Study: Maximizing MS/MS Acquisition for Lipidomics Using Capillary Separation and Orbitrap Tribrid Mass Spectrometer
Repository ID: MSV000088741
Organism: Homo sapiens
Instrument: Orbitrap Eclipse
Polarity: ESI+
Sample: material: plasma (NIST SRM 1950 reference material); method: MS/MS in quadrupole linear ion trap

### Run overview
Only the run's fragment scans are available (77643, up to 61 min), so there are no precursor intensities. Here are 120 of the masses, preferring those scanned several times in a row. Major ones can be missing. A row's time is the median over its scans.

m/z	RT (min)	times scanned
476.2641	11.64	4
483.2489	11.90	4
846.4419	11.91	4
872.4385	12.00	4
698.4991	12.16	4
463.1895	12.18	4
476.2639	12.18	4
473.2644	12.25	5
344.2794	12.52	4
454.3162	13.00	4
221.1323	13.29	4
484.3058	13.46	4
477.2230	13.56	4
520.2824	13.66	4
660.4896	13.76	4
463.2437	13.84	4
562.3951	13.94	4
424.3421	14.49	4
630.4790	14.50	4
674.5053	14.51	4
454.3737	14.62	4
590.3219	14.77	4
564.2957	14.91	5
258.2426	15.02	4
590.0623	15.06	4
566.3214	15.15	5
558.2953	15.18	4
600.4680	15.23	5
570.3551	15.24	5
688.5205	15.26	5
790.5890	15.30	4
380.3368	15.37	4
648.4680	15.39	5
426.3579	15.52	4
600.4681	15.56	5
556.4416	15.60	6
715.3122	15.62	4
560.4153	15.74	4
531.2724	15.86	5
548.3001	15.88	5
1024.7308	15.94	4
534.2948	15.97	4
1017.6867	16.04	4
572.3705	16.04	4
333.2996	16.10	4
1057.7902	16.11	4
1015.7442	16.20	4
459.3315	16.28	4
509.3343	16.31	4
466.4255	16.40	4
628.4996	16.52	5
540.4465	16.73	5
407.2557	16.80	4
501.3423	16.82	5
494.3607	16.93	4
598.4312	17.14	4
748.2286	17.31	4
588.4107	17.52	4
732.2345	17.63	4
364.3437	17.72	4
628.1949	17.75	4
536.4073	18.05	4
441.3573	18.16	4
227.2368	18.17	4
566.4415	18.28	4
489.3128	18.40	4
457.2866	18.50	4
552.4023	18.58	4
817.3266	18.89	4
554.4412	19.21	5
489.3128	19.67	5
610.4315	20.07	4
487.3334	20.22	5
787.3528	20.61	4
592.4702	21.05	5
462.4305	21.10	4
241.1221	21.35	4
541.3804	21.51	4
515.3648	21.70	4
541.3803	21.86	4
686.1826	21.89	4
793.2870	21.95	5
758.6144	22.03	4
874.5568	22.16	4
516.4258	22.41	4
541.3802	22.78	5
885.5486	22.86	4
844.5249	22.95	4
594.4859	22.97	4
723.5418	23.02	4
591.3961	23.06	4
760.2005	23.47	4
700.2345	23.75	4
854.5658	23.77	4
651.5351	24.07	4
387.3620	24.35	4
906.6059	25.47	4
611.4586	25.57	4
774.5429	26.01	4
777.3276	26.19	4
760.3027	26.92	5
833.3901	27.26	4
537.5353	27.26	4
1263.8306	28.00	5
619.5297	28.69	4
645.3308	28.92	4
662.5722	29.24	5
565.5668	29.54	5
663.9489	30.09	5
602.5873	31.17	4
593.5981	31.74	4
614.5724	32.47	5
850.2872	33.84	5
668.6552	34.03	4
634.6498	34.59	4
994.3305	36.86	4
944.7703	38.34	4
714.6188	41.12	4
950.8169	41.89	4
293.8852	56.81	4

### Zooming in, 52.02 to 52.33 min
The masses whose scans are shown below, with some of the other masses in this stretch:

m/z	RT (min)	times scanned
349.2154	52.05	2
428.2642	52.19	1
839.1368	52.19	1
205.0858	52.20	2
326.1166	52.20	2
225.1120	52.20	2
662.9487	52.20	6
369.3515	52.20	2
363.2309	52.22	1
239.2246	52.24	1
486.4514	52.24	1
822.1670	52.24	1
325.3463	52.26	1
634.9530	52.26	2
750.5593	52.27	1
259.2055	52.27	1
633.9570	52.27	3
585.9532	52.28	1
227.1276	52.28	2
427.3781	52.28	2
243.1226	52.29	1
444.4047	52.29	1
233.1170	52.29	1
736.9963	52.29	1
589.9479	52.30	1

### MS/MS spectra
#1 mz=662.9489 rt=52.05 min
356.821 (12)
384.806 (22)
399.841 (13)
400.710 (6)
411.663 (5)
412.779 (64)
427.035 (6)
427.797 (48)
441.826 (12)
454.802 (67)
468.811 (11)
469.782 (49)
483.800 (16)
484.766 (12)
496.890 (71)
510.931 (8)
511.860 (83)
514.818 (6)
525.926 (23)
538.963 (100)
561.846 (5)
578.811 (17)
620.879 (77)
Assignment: Reads as inorganic or metal-containing ion.

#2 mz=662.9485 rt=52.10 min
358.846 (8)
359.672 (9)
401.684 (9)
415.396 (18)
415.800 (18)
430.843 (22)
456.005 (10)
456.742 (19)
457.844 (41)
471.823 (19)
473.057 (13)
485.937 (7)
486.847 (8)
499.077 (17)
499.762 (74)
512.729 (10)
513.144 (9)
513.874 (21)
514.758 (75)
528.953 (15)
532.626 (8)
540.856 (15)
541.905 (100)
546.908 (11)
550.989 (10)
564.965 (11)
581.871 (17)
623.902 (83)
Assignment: Reads as inorganic or metal-containing ion.

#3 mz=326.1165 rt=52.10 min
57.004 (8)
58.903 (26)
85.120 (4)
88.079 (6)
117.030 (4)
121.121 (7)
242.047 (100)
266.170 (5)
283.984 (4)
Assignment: Best ion formula, uncertain: C14H20N3O4S+.
Assigned peaks:
  242.047: C10H12NO4S+ (loss of C4H8N2)
  117.030: C3H5N2O3+

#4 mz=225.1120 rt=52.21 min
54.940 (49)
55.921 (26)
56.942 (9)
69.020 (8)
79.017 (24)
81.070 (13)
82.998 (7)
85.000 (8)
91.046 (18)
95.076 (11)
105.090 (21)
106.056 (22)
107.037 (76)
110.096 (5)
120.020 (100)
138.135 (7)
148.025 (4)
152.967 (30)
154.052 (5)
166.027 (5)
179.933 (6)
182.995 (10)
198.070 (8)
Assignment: Ion formula C12H17O4+; adduct and structure open. This scan alone may not settle the call. Much of the strong signal is not assigned to this ion.

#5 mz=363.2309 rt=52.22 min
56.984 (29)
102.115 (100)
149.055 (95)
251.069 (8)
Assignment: Candidate ion formulas, none certain: C17H35N2O4S+, score 0.08. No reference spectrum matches.

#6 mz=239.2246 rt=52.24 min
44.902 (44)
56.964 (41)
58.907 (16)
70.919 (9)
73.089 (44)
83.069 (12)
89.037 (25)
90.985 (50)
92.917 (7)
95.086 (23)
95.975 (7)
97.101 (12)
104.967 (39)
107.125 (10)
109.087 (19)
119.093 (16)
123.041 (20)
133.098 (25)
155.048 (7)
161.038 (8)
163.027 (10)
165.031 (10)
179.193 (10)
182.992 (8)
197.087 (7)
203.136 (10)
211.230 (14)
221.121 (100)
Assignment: Neutral losses: CO to 211.230. Formula: undetermined. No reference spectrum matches.

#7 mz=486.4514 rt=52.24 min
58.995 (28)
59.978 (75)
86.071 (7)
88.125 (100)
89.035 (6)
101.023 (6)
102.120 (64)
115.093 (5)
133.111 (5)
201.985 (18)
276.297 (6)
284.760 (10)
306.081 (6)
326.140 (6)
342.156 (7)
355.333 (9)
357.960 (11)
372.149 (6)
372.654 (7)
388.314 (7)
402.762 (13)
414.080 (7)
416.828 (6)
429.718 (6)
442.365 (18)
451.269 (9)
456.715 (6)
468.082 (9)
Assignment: Best ion formula, uncertain: C29H60NO4+. Much of the strong signal is not assigned to this ion.

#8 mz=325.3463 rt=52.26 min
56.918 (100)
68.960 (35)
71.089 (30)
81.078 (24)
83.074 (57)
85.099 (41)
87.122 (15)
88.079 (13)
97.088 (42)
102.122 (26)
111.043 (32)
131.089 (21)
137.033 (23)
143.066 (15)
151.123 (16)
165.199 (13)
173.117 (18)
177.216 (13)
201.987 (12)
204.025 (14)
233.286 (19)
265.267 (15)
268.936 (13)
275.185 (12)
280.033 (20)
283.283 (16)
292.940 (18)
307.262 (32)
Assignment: Formula: undetermined. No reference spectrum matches.

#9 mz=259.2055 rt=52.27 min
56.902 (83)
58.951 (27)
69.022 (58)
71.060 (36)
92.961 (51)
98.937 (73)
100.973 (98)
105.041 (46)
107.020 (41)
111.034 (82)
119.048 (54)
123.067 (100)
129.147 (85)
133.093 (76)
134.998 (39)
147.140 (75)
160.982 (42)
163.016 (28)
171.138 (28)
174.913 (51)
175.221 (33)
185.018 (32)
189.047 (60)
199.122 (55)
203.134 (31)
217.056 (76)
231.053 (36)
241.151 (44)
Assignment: Formula: undetermined. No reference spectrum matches.

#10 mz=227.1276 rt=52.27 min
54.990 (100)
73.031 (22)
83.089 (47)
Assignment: Ion formula C12H19O4+; adduct and structure open. This scan alone may not settle the call. Much of the strong signal is not assigned to this ion.

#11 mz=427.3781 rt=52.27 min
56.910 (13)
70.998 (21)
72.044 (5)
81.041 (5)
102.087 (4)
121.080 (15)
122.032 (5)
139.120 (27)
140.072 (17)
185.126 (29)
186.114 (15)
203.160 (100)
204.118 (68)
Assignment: Ion formula C26H51O4+; adduct and structure open. This scan alone may not settle the call. Much of the strong signal is not assigned to this ion.

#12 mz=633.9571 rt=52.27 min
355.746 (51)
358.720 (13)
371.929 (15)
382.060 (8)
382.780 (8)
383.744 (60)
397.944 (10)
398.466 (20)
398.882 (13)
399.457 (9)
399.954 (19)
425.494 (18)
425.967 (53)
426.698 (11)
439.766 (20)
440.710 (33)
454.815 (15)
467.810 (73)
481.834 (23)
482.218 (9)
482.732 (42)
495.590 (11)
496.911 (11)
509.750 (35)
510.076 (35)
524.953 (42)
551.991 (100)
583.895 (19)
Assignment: Reads as inorganic or metal-containing ion.

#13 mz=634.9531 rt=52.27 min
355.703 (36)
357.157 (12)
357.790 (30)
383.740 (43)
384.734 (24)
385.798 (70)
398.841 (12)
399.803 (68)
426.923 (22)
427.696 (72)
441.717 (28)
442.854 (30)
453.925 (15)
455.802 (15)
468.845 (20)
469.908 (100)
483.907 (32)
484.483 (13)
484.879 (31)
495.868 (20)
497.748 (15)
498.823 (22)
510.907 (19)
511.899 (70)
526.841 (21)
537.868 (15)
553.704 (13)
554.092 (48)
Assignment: Reads as inorganic or metal-containing ion.

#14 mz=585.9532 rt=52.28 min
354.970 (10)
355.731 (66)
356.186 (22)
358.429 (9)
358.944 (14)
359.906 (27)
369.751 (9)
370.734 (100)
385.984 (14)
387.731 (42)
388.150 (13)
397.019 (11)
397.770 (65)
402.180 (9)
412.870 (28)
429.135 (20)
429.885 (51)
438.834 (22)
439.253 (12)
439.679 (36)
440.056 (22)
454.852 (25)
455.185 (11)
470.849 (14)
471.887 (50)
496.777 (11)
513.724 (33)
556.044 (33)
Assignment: Reads as inorganic or metal-containing ion.

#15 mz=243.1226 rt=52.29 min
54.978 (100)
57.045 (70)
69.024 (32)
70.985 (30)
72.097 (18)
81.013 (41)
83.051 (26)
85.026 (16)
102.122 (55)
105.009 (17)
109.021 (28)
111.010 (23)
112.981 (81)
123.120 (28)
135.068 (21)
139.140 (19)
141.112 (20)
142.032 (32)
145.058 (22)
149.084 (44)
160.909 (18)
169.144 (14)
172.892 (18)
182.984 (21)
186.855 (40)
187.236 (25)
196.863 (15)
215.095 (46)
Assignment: Best ion formula, uncertain: C12H19O5+. Another ion of the same compound would help confirm this. Much of the strong signal is not assigned to this ion.

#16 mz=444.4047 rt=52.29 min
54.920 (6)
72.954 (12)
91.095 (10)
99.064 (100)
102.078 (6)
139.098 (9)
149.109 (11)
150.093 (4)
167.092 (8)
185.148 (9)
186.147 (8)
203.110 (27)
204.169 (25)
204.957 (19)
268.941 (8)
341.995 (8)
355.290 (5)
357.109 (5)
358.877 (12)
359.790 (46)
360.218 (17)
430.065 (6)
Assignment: Ion formula C26H54NO4+; adduct and structure open. This scan alone may not settle the call. Much of the strong signal is not assigned to this ion.

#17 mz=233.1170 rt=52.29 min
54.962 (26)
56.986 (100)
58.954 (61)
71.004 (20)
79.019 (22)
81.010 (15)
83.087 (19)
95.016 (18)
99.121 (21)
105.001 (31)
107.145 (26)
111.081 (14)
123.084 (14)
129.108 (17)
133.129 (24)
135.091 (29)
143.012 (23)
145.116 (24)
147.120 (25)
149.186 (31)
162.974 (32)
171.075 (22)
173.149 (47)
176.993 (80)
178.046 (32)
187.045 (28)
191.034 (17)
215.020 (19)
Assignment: Best ion formula, uncertain: C14H17O3+. This scan alone may not settle the call. Much of the strong signal is not assigned to this ion.

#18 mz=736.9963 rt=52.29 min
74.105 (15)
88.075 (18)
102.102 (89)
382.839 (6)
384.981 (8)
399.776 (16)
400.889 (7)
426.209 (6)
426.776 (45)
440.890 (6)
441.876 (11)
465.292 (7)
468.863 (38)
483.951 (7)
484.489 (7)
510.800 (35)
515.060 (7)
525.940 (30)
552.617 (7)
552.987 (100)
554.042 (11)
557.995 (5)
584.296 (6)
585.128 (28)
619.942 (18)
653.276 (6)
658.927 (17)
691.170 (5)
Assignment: Formula: undetermined. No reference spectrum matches.

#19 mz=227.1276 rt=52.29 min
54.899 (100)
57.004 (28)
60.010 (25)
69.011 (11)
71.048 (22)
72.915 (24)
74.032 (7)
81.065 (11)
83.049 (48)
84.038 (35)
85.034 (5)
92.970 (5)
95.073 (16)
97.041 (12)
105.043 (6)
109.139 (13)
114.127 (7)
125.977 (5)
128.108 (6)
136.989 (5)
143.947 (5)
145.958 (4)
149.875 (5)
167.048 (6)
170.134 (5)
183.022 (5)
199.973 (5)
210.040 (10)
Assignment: Best ion formula, uncertain: C12H19O4+. Much of the strong signal is not assigned to this ion.

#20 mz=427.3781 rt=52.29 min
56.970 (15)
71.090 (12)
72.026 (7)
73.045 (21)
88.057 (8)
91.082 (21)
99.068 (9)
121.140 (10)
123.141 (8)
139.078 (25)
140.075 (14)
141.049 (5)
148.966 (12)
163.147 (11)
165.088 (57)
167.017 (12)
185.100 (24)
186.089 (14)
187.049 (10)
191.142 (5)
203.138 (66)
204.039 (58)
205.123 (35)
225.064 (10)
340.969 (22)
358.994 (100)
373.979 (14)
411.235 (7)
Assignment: Ion formula C26H51O4+; adduct and structure open. This scan alone may not settle the call. Much of the strong signal is not assigned to this ion.

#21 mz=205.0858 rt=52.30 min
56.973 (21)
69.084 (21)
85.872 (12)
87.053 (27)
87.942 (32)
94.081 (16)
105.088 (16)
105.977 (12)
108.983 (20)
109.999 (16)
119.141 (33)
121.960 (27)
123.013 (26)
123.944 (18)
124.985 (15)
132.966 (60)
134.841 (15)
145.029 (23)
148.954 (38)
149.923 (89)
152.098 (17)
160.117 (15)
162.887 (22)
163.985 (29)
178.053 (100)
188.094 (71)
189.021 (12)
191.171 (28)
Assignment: Best ion formula, uncertain: C12H13O3+. Much of the strong signal is not assigned to this ion.

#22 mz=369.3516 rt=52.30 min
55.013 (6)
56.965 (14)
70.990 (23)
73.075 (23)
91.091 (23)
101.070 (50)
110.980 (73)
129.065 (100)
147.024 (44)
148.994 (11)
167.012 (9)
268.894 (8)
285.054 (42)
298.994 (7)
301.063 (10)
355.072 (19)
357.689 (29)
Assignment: Formula: undetermined. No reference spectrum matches.

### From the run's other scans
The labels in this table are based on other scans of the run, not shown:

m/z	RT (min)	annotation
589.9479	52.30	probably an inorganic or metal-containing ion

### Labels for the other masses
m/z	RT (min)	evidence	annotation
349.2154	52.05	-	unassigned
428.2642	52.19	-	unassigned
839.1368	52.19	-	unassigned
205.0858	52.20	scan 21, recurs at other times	tentatively C12H13O3+ (the spectrum may be mixed) (perhaps background, or a peak's tail)
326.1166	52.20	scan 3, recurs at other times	tentatively C14H20N3O4S+ (perhaps background, or a peak's tail)
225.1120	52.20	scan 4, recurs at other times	probably C12H17O4+ (the spectrum may be mixed) (perhaps background, or a peak's tail)
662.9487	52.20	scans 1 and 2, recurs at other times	probably an inorganic or metal-containing ion (perhaps background, or a peak's tail)
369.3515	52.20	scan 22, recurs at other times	unassigned (perhaps background, or a peak's tail)
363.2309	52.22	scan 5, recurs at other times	unassigned (perhaps background, or a peak's tail)
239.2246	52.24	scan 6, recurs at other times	unassigned (perhaps background, or a peak's tail)
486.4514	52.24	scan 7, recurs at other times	tentatively C29H60NO4+ (the spectrum may be mixed) (perhaps background, or a peak's tail)
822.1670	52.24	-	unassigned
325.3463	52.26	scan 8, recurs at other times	unassigned (perhaps background, or a peak's tail)
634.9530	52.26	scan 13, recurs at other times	probably an inorganic or metal-containing ion (perhaps background, or a peak's tail)
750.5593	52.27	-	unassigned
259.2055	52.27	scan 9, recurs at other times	unassigned (perhaps background, or a peak's tail)
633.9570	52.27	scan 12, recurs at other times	probably an inorganic or metal-containing ion (perhaps background, or a peak's tail)
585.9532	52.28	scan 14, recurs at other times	probably an inorganic or metal-containing ion (perhaps background, or a peak's tail)
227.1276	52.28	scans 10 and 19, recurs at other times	probably C12H19O4+ (the spectrum may be mixed) (perhaps background, or a peak's tail)
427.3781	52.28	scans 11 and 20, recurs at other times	probably C26H51O4+ (the spectrum may be mixed) (perhaps background, or a peak's tail)
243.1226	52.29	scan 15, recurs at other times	tentatively C12H19O5+ (the spectrum may be mixed) (perhaps background, or a peak's tail)
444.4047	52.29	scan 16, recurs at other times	probably C26H54NO4+ (the spectrum may be mixed) (perhaps background, or a peak's tail)
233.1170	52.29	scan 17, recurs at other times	tentatively C14H17O3+ (the spectrum may be mixed) (perhaps background, or a peak's tail)
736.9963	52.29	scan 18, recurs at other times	unassigned (perhaps background, or a peak's tail)